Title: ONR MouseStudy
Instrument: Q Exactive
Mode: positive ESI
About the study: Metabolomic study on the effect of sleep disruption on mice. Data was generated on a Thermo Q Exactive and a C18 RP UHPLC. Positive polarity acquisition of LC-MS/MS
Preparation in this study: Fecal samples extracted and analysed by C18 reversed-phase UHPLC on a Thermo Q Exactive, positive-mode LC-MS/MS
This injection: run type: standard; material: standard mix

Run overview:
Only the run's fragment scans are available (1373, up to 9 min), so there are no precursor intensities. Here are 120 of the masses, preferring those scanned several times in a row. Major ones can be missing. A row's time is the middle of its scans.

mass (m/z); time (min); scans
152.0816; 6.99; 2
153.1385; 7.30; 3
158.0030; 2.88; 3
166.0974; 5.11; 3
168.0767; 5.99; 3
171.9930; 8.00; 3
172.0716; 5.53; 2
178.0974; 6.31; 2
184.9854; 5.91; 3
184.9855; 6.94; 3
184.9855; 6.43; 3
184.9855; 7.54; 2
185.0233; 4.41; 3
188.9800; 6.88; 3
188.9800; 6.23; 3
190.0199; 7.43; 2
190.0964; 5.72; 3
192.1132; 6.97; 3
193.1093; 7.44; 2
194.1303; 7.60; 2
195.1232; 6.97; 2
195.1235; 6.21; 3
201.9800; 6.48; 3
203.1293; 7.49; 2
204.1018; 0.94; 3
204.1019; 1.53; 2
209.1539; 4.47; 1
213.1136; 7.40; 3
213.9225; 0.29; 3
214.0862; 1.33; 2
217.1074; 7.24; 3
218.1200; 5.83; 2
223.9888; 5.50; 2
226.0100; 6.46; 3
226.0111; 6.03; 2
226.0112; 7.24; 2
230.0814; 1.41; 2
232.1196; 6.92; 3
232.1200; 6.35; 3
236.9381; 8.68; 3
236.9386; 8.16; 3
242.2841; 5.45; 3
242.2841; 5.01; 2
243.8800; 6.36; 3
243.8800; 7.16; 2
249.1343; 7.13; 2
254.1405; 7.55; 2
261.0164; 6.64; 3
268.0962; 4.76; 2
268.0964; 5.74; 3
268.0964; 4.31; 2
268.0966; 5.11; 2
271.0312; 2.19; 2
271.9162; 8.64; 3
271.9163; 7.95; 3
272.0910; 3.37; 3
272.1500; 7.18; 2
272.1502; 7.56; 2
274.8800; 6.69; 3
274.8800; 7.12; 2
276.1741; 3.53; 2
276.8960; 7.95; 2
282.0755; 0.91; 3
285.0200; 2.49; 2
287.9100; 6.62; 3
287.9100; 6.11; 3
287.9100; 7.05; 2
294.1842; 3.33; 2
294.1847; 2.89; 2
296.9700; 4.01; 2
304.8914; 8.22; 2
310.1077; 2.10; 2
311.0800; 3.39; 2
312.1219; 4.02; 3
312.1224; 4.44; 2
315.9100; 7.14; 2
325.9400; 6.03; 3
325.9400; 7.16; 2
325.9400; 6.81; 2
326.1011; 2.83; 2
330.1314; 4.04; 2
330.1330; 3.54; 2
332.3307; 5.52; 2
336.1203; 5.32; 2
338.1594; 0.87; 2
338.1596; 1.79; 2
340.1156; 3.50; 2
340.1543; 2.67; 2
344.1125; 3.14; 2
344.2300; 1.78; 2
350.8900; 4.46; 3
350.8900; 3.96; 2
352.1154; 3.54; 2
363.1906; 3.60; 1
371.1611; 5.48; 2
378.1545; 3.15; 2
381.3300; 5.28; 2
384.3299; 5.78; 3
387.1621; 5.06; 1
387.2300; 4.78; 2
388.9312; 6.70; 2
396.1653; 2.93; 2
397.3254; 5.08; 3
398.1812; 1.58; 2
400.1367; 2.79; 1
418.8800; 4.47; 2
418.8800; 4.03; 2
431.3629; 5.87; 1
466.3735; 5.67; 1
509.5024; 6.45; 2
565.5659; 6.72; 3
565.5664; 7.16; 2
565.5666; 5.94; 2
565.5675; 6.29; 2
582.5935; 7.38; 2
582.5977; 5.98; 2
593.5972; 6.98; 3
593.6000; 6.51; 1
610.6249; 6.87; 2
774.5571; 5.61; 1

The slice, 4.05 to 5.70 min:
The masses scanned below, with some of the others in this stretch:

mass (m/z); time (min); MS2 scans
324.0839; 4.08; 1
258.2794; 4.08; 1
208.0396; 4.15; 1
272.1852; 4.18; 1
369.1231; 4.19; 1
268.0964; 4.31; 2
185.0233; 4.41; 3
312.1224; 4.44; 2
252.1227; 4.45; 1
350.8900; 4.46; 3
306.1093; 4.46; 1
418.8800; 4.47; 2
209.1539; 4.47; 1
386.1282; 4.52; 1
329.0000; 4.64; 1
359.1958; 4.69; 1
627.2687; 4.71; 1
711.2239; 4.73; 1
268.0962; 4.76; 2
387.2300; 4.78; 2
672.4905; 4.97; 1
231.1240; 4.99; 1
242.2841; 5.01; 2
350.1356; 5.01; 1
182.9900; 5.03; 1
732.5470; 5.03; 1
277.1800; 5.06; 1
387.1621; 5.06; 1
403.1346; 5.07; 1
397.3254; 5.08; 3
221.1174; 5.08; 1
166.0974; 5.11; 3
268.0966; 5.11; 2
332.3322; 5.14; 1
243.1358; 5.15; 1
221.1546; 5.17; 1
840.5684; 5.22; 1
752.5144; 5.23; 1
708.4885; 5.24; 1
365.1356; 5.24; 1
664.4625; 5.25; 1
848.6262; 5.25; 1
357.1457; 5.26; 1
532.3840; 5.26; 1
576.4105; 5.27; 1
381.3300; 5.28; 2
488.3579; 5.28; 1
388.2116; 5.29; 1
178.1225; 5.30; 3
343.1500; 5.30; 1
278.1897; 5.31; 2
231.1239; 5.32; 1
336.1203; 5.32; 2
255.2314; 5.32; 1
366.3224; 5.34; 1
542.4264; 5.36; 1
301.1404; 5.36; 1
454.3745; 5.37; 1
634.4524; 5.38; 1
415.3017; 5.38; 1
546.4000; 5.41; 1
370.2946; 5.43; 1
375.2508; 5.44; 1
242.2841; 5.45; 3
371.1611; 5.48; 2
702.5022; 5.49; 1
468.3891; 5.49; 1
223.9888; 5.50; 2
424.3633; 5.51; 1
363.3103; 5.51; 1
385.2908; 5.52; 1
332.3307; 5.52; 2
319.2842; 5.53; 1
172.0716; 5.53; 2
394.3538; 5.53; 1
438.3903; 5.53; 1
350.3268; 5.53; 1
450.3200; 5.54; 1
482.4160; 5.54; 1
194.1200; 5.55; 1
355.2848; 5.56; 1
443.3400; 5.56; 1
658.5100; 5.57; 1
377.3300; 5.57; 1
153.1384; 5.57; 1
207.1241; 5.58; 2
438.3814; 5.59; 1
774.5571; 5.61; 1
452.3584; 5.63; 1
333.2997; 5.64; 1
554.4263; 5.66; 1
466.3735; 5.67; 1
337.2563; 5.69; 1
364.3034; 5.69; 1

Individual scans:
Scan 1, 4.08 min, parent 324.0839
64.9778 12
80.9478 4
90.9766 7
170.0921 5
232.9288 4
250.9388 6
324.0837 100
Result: Ion formula probably C16H15NNaO5+. This ion alone may not settle the call.

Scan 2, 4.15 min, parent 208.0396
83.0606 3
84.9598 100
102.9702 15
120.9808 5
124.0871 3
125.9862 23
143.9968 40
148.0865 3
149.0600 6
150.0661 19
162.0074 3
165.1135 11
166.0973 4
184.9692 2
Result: Likely inorganic or metal-containing ion. Confidence 0.80.

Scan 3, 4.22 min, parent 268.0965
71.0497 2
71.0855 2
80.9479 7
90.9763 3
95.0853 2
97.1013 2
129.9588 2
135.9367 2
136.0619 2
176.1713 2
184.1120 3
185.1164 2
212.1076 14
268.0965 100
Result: [M+H-H2O]+ of C16H15NO4; best candidate, uncertain: Coumarin 343, O=C(O)c1cc2cc3c4c(c2oc1=O)CCCN4CCC3.

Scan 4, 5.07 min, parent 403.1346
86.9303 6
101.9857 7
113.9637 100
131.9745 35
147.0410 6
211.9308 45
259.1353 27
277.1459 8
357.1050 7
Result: Likely iron adduct ion: FeC16H31N2O4S+. Confidence 0.83.

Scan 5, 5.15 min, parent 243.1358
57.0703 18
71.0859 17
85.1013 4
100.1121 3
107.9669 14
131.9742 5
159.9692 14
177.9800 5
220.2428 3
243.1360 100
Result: The ion is C14H20NaO2+. This ion alone may not settle the call.

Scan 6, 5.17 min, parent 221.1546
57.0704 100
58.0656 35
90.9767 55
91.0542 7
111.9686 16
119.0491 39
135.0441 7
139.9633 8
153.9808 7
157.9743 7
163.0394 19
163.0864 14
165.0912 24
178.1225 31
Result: Likely 2,6-Di-tert-butyl-1,4-benzoquinone, CC(C)(C)C1=CC(=O)C=C(C(C)(C)C)C1=O (C14H20O2, [M+H]+). Much of the strong signal is not assigned to this ion.

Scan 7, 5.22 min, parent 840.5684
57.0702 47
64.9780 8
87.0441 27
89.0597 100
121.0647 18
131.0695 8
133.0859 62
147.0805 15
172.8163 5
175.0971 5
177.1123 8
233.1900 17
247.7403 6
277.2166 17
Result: Likely Triton X-100.14, CC(C)(C)CC(C)(C)c1ccc(OCCOCCOCCOCCOCCOCCOCCOCCOCCOCCOCCOCCOCCOCCO)cc1 (C42H78O15, [M+NH4]+). Confidence 0.76.
Candidates for C42H78O15 [M+NH4]+, with the chance of each:
  0.76 Triton X-100.14, CC(C)(C)CC(C)(C)c1ccc(OCCOCCOCCOCCOCCOCCOCCOCCOCCOCCOCCOCCOCCOCCO)cc1
  0.03 CCCCCCCCc1ccc(OCCOCCOCCOCCOCCOCCOCCOCCOCCOCCOCCOCCOCCOCCO)cc1
  0.21 other
Fragment ions:
  57.0702 C4H9+ (*C(C)(C)C)
  87.0441 C4H7O2+
  89.0597 C4H9O2+ (*CCOCCO)
  121.0647 C8H9O+
  131.0695 C6H11O3+
  133.0859 C6H13O3+ (*CCOCCOCCO)
  147.0805 C10H11O+
  175.0971 C8H15O4+
  177.1123 C8H17O4+ (*CCOCCOCCOCCO)
  233.1900 C16H25O+ (*CCOc1ccc(C(C)(C)CC(C)(C)C)cc1)
  277.2166 C18H29O2+ (*CCOCCOc1ccc(C(C)(C)CC(C)(C)C)cc1)

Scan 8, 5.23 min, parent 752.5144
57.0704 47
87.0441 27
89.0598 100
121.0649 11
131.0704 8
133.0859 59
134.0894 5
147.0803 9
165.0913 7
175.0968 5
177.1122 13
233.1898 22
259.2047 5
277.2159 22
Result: Likely CC(C)(C)CC(C)(C)c1ccc(OCCOCCOCCOCCOCCOCCOCCOCCOCCOCCOCCOCCO)cc1 (C38H70O13, [M+NH4]+). Confidence 0.75. Likely class: Benzene and substituted derivatives.
Candidates for C38H70O13 [M+NH4]+, with the chance of each:
  0.75 CC(C)(C)CC(C)(C)c1ccc(OCCOCCOCCOCCOCCOCCOCCOCCOCCOCCOCCOCCO)cc1
  0.04 CCCCCCCCc1ccc(OCCOCCOCCOCCOCCOCCOCCOCCOCCOCCOCCOCCO)cc1
  0.21 other
Fragment ions:
  57.0704 C4H9+ (*C(C)(C)C)
  87.0441 C4H7O2+
  89.0598 C4H9O2+ (*CCOCCO)
  121.0649 C8H9O+
  131.0704 C6H11O3+
  133.0859 C6H13O3+ (*CCOCCOCCO)
  147.0803 C10H11O+
  165.0913 C10H13O2+
  175.0968 C8H15O4+
  177.1122 C8H17O4+ (*CCOCCOCCOCCO)
  233.1898 C16H25O+ (*CCOc1ccc(C(C)(C)CC(C)(C)C)cc1)
  259.2047 C18H27O+
  277.2159 C18H29O2+ (*CCOCCOc1ccc(C(C)(C)CC(C)(C)C)cc1)

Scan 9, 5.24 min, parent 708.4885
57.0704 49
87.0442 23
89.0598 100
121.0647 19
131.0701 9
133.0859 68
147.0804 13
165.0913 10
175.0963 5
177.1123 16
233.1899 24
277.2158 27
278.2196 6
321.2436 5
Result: Likely Octoxynol-11, CC(C)(C)CC(C)(C)c1ccc(OCCOCCOCCOCCOCCOCCOCCOCCOCCOCCOCCO)cc1 (C36H66O12, [M+NH4]+). Confidence 0.76. Likely class: Benzene and substituted derivatives.
Candidates for C36H66O12 [M+NH4]+, with the chance of each:
  0.76 Octoxynol-11, CC(C)(C)CC(C)(C)c1ccc(OCCOCCOCCOCCOCCOCCOCCOCCOCCOCCOCCO)cc1
  0.03 CCCCCCCCc1ccc(OCCOCCOCCOCCOCCOCCOCCOCCOCCOCCOCCO)cc1
  0.21 other
Fragment ions:
  57.0704 C4H9+ (*C(C)(C)C)
  87.0442 C4H7O2+
  89.0598 C4H9O2+ (*CCOCCO)
  121.0647 C8H9O+
  131.0701 C6H11O3+
  133.0859 C6H13O3+ (*CCOCCOCCO)
  147.0804 C10H11O+
  165.0913 C10H13O2+
  175.0963 C8H15O4+
  177.1123 C8H17O4+ (*CCOCCOCCOCCO)
  233.1899 C16H25O+ (*CCOc1ccc(C(C)(C)CC(C)(C)C)cc1)
  277.2158 C18H29O2+ (*CCOCCOc1ccc(C(C)(C)CC(C)(C)C)cc1)
  321.2436 C20H33O3+ (*CCOCCOCCOc1ccc(C(C)(C)CC(C)(C)C)cc1)

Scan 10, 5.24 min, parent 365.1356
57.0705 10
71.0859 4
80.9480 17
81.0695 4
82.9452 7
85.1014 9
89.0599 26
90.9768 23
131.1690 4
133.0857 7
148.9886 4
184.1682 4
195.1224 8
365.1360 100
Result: The ion is C20H22NaO5+. This ion alone may not settle the call.

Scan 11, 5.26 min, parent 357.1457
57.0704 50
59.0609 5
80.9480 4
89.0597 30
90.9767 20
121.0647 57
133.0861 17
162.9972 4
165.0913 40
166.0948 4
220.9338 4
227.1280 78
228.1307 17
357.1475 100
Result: Low-mass fragments fit 89.0597 C4H9O2+, 59.0609 C2H7N2+, 57.0704 C4H9+. Possible markers: 89.0597 (polyethylene glycol unit). No confident formula. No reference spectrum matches.

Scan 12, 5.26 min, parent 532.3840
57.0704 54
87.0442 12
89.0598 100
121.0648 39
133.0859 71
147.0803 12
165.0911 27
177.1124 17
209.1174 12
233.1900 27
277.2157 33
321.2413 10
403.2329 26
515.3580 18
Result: Likely CC(C)(C)CC(C)(C)c1ccc(OCCOCCOCCOCCOCCOCCOCCO)cc1 (C28H50O8, [M+NH4]+). Confidence 0.77. Likely class: Benzene and substituted derivatives.
Candidates for C28H50O8 [M+NH4]+, with the chance of each:
  0.77 CC(C)(C)CC(C)(C)c1ccc(OCCOCCOCCOCCOCCOCCOCCO)cc1
  0.23 other
Fragment ions:
  57.0704 C4H9+ (*C(C)(C)C)
  87.0442 C4H7O2+
  121.0648 C8H9O+
  147.0803 C10H11O+
  165.0911 C10H13O2+
  209.1174 C12H17O3+
  233.1900 C16H25O+ (*CCOc1ccc(C(C)(C)CC(C)(C)C)cc1)
  277.2157 C18H29O2+ (*CCOCCOc1ccc(C(C)(C)CC(C)(C)C)cc1)
  403.2329 C20H35O8+ (*c1ccc(OCCOCCOCCOCCOCCOCCOCCO)cc1)
  515.3580 C28H51O8+ (loss of NH3)

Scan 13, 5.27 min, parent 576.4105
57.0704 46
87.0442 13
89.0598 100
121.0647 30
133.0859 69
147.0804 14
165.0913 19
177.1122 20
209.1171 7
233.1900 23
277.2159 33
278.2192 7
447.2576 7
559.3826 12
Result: [M+NH4]+ of C30H54O9; best candidate, uncertain: Anapoe-X-114, CC(C)(C)CC(C)(C)c1ccc(OCCOCCOCCOCCOCCOCCOCCOCCO)cc1. Confidence 0.54.
Candidates for C30H54O9 [M+NH4]+, with the chance of each:
  0.54 Anapoe-X-114, CC(C)(C)CC(C)(C)c1ccc(OCCOCCOCCOCCOCCOCCOCCOCCO)cc1
  0.11 CCCCCCCCc1ccc(OCCOCCOCCOCCOCCOCCOCCOCCO)cc1
  0.35 other
Fragment ions:
  57.0704 C4H9+
  87.0442 C4H7O2+
  89.0598 C4H9O2+
  121.0647 C8H9O+
  133.0859 C6H13O3+
  147.0804 C10H11O+
  165.0913 C10H13O2+
  177.1122 C8H17O4+
  209.1171 C12H17O3+
  233.1900 C16H25O+
  277.2159 C18H29O2+
  447.2576 C22H39O9+
  559.3826 C30H55O9+ (loss of NH3)

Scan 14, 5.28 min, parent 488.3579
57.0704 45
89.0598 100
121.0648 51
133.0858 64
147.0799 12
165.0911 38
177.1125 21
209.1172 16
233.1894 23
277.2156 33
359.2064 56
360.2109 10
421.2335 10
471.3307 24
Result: Likely CC(C)(C)CC(C)(C)c1ccc(OCCOCCOCCOCCOCCOCCO)cc1 (C26H46O7, [M+NH4]+). Confidence 0.77. Likely class: Benzene and substituted derivatives.
Candidates for C26H46O7 [M+NH4]+, with the chance of each:
  0.77 CC(C)(C)CC(C)(C)c1ccc(OCCOCCOCCOCCOCCOCCO)cc1
  0.23 other
Fragment ions:
  57.0704 C4H9+ (*C(C)(C)C)
  121.0648 C8H9O+
  147.0799 C10H11O+
  165.0911 C10H13O2+
  209.1172 C12H17O3+
  233.1894 C16H25O+ (*CCOc1ccc(C(C)(C)CC(C)(C)C)cc1)
  359.2064 C18H31O7+ (*c1ccc(OCCOCCOCCOCCOCCOCCO)cc1)
  471.3307 C26H47O7+ (loss of NH3)

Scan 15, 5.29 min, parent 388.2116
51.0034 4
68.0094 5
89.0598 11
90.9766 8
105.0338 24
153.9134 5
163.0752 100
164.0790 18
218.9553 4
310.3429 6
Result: Ion formula probably C22H30NO5+. Confidence 0.90.
Fragment ions:
  105.0338 C7H5O+
  163.0752 C10H11O2+

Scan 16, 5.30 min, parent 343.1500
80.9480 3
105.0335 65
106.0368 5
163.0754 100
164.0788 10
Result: Ion formula probably C18H24NaO5+. May be an in-source fragment. Confidence 0.63.
Fragment ions:
  105.0335 C7H5O+
  163.0754 C10H11O2+

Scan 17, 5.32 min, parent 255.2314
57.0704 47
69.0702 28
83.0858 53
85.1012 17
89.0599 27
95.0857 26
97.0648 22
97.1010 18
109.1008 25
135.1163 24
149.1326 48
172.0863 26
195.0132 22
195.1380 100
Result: Ion C16H31O2+, likely [M+H]+ of C16H30O2; structure open. Confidence 0.82.
Fragment ions:
  57.0704 C4H9+
  69.0702 C5H9+
  83.0858 C6H11+
  85.1012 C6H13+
  95.0857 C7H11+
  97.0648 C6H9O+
  97.1010 C7H13+
  109.1008 C8H13+
  135.1163 C10H15+

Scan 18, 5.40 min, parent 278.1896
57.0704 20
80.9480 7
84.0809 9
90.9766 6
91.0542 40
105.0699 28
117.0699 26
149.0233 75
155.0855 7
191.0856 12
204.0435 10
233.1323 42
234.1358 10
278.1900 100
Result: The ion is C20H24N+. Confidence 1.00.
Fragment ions:
  57.0704 C4H9+
  84.0809 C5H10N+
  91.0542 C7H7+
  105.0699 C8H9+
  117.0699 C9H9+
  155.0855 C12H11+
  191.0856 C15H11+ (loss of C5H13N)
  233.1323 C18H17+ (loss of C2H7N)
  278.1900 precursor

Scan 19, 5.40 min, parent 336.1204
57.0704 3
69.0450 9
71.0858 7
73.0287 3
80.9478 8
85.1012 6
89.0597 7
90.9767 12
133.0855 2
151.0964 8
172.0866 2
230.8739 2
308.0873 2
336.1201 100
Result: Ion formula probably C18H19NNaO4+.

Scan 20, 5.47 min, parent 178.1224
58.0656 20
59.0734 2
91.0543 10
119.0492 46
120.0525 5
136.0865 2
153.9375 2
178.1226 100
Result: The ion is C11H16NO+. Confidence 1.00. Likely class: Benzene and substituted derivatives.
Candidates for C11H16NO [M]+, with the chance of each:
  0.34 (3-formylphenyl)methyl-trimethylazanium, C[N+](C)(C)Cc1cccc(C=O)c1
  0.27 (2-formylphenyl)methyl-trimethylazanium, C[N+](C)(C)Cc1ccccc1C=O
  0.16 trimethyl(phenacyl)azanium, C[N+](C)(C)CC(=O)c1ccccc1
  0.04 (4-formylphenyl)methyl-trimethylazanium, C[N+](C)(C)Cc1ccc(C=O)cc1
  0.19 other
Fragment ions:
  58.0656 C3H8N+
  91.0543 C7H7+ (loss of C4H9NO)
  119.0492 C8H7O+ (loss of C3H9N)
  178.1226 precursor

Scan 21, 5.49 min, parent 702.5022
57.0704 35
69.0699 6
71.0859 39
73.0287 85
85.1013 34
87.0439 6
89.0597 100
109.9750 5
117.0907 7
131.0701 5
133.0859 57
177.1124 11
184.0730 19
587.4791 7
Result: Ion C34H72NO13+, likely [M+NH4]+ of C34H68O13; structure open. Confidence 0.79.
Candidates for C34H68O13 [M+NH4]+, with the chance of each:
  0.06 CCCCCCCCCCOCCOCCOCCOCCOCCOCCOCCOCCOCCOCCOCCOC(C)=O
  0.04 CCCCCCCCCCOCCOCCOCCOCCOCCOCCOCCOCCOCCOCCOCCC(=O)OC
  0.90 other
Fragment ions:
  57.0704 C4H9+
  69.0699 C5H9+
  71.0859 C5H11+
  73.0287 C3H5O2+
  85.1013 C6H13+
  87.0439 C4H7O2+
  89.0597 C4H9O2+
  117.0907 C6H13O2+
  131.0701 C6H11O3+
  133.0859 C6H13O3+
  177.1124 C8H17O4+

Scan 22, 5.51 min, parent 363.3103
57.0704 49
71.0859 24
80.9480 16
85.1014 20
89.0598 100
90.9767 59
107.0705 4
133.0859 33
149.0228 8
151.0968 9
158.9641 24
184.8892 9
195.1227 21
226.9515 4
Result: Tentatively 3,6,9,12-Tetraoxatetracosan-1-ol, CCCCCCCCCCCCOCCOCCOCCOCCO or a related isomer (C20H42O5, [M+H]+). Confidence 0.59. Likely class: Organooxygen compounds.
Fragment ions:
  57.0704 C4H9+
  71.0859 C5H11+
  85.1014 C6H13+
  151.0968 C6H15O4+
  195.1227 C8H19O5+

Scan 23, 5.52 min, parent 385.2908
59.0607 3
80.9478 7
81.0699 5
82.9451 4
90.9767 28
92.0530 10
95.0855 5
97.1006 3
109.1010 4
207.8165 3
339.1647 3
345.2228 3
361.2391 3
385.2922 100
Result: Comes out with scan 22, and together they fit one molecule, C20H42O5, as [M+H]+ there and [M+Na]+ here. That would make the ion C20H42NaO5+.

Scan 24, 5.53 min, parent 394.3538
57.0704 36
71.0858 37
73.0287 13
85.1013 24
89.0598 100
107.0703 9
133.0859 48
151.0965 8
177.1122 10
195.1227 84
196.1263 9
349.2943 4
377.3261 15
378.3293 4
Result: Ion C21H48NO5+, likely [M+NH4]+ of C21H44O5; structure open. Confidence 0.86. Likely class: Organooxygen compounds.
Fragment ions:
  57.0704 C4H9+
  71.0858 C5H11+
  73.0287 C3H5O2+
  85.1013 C6H13+
  107.0703 C4H11O3+
  151.0965 C6H15O4+
  195.1227 C8H19O5+
  349.2943 C19H41O5+ (loss of C2H7N)
  377.3261 C21H45O5+ (loss of NH3)

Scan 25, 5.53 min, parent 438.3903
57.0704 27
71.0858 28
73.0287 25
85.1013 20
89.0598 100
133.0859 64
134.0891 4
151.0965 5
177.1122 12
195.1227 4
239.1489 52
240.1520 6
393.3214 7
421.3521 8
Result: Low-mass fragments fit 89.0598 C4H9O2+, 85.1013 C6H13+, 73.0287 C3H5O2+, 71.0858 C5H11+, 57.0704 C4H9+. Possible markers: 89.0598 (polyethylene glycol unit). No confident formula. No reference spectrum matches.

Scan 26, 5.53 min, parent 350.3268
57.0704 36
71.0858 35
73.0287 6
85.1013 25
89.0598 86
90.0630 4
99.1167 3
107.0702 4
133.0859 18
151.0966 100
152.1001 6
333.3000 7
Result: Tentatively 2-[2-(2-tridecoxyethoxy)ethoxy]ethanol, CCCCCCCCCCCCCOCCOCCOCCO or a related isomer (C19H40O4, [M+NH4]+). Confidence 0.59.
Fragment ions:
  57.0704 C4H9+
  71.0858 C5H11+
  73.0287 C3H5O2+
  85.1013 C6H13+
  107.0702 C4H11O3+
  151.0966 C6H15O4+
  333.3000 C19H41O4+ (loss of NH3)

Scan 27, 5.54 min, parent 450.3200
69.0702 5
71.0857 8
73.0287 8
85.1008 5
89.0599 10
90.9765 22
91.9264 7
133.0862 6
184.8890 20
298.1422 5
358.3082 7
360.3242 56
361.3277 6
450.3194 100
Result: Ion formula probably C24H45NNaO5+. Confidence 0.66.
Fragment ions:
  69.0702 C5H9+
  71.0857 C5H11+
  73.0287 C3H5O2+
  85.1008 C6H13+
  358.3082 C22H41NNaO+ (loss of C2H4O4)
  450.3194 precursor

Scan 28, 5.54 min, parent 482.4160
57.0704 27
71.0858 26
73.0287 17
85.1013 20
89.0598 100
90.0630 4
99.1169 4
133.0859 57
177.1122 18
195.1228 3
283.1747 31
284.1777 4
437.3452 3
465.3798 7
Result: Low-mass fragments fit 89.0598 C4H9O2+, 85.1013 C6H13+, 73.0287 C3H5O2+, 71.0858 C5H11+, 57.0704 C4H9+. Possible markers: 89.0598 (polyethylene glycol unit). No confident formula. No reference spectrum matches.

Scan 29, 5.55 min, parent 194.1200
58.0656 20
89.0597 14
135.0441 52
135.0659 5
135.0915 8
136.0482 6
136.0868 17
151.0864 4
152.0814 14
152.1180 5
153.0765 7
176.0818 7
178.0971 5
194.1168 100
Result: Ion C11H16NO2+, likely [M+H]+ of C11H15NO2; structure open. Confidence 0.84.
Fragment ions:
  58.0656 C3H8N+
  135.0441 C8H7O2+ (loss of C3H9N)
  194.1168 precursor

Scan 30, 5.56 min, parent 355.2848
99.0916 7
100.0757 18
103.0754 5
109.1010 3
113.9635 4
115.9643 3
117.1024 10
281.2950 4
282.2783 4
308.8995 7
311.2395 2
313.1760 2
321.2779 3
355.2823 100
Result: Appears at about the same time as scan 26, and together they fit one molecule, C19H40O4, as [M+NH4]+ there and [M+Na]+ here. Without that clue: Ion formula probably C21H39O4+. A better scan would help confirm this.

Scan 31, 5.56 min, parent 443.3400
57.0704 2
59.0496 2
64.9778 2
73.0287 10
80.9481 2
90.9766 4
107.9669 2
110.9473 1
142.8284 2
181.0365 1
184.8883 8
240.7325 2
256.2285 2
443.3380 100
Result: Low-mass fragments fit 73.0287 C3H5O2+, 59.0496 C3H7O+, 57.0704 C4H9+. No confident formula. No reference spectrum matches.

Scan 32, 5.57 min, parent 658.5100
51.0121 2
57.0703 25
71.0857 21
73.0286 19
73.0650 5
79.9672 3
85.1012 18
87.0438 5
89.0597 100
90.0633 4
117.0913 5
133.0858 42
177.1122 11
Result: Tentatively C13-Alcohol-10-ethoxylate, CCCCCCCCCCCCCOCCOCCOCCOCCOCCOCCOCCOCCOCCOCCO or a related isomer (C33H68O11, [M+NH4]+). Confidence 0.52. Likely class: Organooxygen compounds.
Candidates for C33H68O11 [M+NH4]+, with the chance of each:
  0.38 C13-Alcohol-10-ethoxylate, CCCCCCCCCCCCCOCCOCCOCCOCCOCCOCCOCCOCCOCCOCCO
  0.04 CC(C)CCCCCCCCCCOCCOCCOCCOCCOCCOCCOCCOCCOCCOCCO
  0.58 other
Fragment ions:
  57.0703 C4H9+
  71.0857 C5H11+
  73.0286 C3H5O2+
  73.0650 C4H9O+
  85.1012 C6H13+
  87.0438 C4H7O2+
  89.0597 C4H9O2+
  117.0913 C6H13O2+
  133.0858 C6H13O3+
  177.1122 C8H17O4+

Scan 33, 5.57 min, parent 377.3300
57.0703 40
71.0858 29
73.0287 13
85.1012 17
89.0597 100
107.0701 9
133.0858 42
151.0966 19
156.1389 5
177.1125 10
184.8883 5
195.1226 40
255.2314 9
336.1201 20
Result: Elutes with scan 24, and the two masses fit one molecule, C21H44O5, as [M+NH4]+ there and [M+H]+ here. From this scan alone: Low-mass fragments fit 107.0701 C4H11O3+, 89.0597 C4H9O2+, 85.1012 C6H13+, 73.0287 C3H5O2+, 71.0858 C5H11+, 57.0703 C4H9+. Possible markers: 89.0597 (polyethylene glycol unit). No confident formula. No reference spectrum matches.

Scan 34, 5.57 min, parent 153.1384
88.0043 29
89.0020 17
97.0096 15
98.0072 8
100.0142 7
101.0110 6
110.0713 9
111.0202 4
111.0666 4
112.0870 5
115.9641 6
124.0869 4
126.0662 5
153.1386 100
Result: Ion formula probably C9H17N2+. The call may need more than this one scan.

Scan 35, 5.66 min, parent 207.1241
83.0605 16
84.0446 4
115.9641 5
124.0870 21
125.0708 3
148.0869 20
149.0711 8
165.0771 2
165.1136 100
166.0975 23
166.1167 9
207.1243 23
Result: The ion is C10H15N4O+. Confidence 0.95.
Fragment ions:
  83.0605 C4H7N2+
  124.0870 C6H10N3+ (loss of C4H5NO)
  148.0869 C8H10N3+ (loss of C2H5NO)
  149.0711 C8H9N2O+ (loss of C2H6N2)
  165.1136 C8H13N4+ (loss of C2H2O)
  166.0975 C8H12N3O+ (loss of C2H3N)
  207.1243 precursor

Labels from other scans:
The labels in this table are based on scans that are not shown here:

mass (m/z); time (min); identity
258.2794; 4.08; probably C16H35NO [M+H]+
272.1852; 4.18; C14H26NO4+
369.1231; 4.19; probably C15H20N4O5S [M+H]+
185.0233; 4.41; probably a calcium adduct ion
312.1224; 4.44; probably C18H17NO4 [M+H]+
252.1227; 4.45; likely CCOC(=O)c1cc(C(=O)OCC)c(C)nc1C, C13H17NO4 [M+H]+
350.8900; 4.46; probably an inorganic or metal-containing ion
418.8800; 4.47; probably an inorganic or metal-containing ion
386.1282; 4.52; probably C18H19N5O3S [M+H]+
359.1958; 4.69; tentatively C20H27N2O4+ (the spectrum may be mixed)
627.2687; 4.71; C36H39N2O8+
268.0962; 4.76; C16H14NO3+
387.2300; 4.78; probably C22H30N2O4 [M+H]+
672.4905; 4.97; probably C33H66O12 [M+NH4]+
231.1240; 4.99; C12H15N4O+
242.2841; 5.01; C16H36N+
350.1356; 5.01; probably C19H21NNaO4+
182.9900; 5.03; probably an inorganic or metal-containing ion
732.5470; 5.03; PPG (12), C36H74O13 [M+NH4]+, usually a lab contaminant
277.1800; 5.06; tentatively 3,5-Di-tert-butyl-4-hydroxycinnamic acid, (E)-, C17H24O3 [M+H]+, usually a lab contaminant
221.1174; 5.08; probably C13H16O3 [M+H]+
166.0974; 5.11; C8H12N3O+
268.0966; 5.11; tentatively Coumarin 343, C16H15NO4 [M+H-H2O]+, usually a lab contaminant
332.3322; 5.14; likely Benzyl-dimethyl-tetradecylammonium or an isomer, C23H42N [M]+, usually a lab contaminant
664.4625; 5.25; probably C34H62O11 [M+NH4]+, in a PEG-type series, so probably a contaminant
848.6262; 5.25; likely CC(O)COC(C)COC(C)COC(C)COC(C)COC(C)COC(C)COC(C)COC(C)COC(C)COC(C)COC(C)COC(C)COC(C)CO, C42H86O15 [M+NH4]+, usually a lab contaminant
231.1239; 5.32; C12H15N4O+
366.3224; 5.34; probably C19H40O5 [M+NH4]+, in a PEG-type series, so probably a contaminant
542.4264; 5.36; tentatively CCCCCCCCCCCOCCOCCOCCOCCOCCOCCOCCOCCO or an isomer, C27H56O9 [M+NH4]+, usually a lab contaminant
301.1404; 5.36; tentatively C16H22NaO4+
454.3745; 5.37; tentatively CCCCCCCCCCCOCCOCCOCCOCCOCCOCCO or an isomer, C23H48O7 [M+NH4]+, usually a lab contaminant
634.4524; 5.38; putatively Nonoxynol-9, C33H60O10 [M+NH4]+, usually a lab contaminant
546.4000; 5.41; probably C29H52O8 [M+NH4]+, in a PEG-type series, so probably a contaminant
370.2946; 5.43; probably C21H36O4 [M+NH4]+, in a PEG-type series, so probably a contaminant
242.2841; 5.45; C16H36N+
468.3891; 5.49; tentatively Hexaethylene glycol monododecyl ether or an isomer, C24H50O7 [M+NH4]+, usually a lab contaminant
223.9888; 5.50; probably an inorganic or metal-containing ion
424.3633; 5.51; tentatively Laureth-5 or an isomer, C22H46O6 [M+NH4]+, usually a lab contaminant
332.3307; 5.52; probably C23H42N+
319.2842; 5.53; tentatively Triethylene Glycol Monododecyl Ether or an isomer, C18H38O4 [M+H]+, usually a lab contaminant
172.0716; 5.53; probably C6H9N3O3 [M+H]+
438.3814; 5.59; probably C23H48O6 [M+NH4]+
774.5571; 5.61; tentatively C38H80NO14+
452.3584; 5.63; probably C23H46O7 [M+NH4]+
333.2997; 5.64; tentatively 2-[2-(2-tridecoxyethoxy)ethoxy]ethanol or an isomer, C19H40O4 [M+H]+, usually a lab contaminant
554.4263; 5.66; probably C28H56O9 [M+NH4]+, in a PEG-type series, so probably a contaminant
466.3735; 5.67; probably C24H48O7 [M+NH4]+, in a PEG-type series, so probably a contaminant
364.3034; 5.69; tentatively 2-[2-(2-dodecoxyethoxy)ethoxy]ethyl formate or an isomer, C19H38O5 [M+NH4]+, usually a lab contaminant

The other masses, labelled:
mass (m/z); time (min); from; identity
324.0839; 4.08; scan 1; tentatively C16H15NNaO5+
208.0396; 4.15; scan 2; probably an inorganic or metal-containing ion
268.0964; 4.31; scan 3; tentatively Coumarin 343, C16H15NO4 [M+H-H2O]+, usually a lab contaminant
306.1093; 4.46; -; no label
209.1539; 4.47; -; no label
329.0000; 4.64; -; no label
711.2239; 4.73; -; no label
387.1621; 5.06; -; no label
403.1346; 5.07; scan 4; probably an iron adduct ion
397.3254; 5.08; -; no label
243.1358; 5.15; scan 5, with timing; probably [M+Na]+ of the molecule that gives 221.1546 (likely 2,6-Di-tert-butyl-1,4-benzoquinone), usually a lab contaminant
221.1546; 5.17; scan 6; likely 2,6-Di-tert-butyl-1,4-benzoquinone, C14H20O2 [M+H]+ (the spectrum may be mixed), usually a lab contaminant
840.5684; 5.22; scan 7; likely Triton X-100.14, C42H78O15 [M+NH4]+, usually a lab contaminant
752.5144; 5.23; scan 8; likely CC(C)(C)CC(C)(C)c1ccc(OCCOCCOCCOCCOCCOCCOCCOCCOCCOCCOCCOCCO)cc1, C38H70O13 [M+NH4]+, usually a lab contaminant
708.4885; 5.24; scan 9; likely Octoxynol-11, C36H66O12 [M+NH4]+, usually a lab contaminant
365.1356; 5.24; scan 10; probably C20H22NaO5+
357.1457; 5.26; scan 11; no label
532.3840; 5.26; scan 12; likely CC(C)(C)CC(C)(C)c1ccc(OCCOCCOCCOCCOCCOCCOCCO)cc1, C28H50O8 [M+NH4]+, usually a lab contaminant
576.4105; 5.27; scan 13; tentatively Anapoe-X-114, C30H54O9 [M+NH4]+, usually a lab contaminant
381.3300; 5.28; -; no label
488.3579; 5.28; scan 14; likely CC(C)(C)CC(C)(C)c1ccc(OCCOCCOCCOCCOCCOCCO)cc1, C26H46O7 [M+NH4]+, usually a lab contaminant
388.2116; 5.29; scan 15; tentatively C22H30NO5+
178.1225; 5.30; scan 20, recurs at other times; C11H16NO+ (perhaps background, or a peak's tail)
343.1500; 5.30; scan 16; tentatively C18H24NaO5+
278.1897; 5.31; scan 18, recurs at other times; C20H24N+ (perhaps background, or a peak's tail)
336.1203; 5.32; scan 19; tentatively C18H19NNaO4+
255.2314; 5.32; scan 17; probably C16H30O2 [M+H]+
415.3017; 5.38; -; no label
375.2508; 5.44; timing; probably [M+Na]+ of the molecule that gives 370.2946 (C21H36O4), in a PEG-type series, so probably a contaminant
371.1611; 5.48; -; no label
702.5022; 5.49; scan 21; probably C34H68O13 [M+NH4]+
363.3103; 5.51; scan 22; tentatively 3,6,9,12-Tetraoxatetracosan-1-ol or an isomer, C20H42O5 [M+H]+, usually a lab contaminant
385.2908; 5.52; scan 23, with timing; probably [M+Na]+ of the molecule that gives 363.3103 (tentatively 3,6,9,12-Tetraoxatetracosan-1-ol or an isomer), usually a lab contaminant
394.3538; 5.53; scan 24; probably C21H44O5 [M+NH4]+
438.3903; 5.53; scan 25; no label
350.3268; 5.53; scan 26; tentatively 2-[2-(2-tridecoxyethoxy)ethoxy]ethanol or an isomer, C19H40O4 [M+NH4]+, usually a lab contaminant
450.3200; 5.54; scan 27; tentatively C24H45NNaO5+
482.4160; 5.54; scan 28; no label
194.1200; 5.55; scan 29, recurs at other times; probably C11H15NO2 [M+H]+ (perhaps background, or a peak's tail)
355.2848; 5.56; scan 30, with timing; tentatively C21H39O4+, though it may just be [M+Na]+ of the molecule that gives 350.3268 (tentatively 2-[2-(2-tridecoxyethoxy)ethoxy]ethanol or an isomer), usually a lab contaminant
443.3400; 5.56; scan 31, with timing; probably [M+Na]+ of the molecule that gives 438.3814 (C23H48O6)
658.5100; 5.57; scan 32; tentatively C13-Alcohol-10-ethoxylate or an isomer, C33H68O11 [M+NH4]+, usually a lab contaminant
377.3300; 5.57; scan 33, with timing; probably [M+H]+ of the molecule that gives 394.3538 (C21H44O5)
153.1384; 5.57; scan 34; tentatively C9H17N2+
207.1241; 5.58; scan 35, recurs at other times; C10H15N4O+ (perhaps background, or a peak's tail)
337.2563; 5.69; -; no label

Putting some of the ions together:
- At 5.17 min, 2 masses probably come from one molecule, likely 2,6-Di-tert-butyl-1,4-benzoquinone (C14H20O2), usually a lab contaminant: 221.1546 [M+H]+ and 243.1358 [M+Na]+.
- At 5.43 min, 2 masses probably come from one molecule, C21H36O4, in a PEG-type series, so probably a contaminant: 370.2946 [M+NH4]+ and 375.2508 [M+Na]+.
- At 5.51 min, 2 masses probably come from one molecule, tentatively 3,6,9,12-Tetraoxatetracosan-1-ol or an isomer (C20H42O5), usually a lab contaminant: 363.3103 [M+H]+ and 385.2908 [M+Na]+.
- At 5.53 min, 2 masses probably come from one molecule, C21H44O5: 394.3538 [M+NH4]+ and 377.3300 [M+H]+.
- At 5.59 min, 2 masses probably come from one molecule, C23H48O6: 438.3814 [M+NH4]+ and 443.3400 [M+Na]+.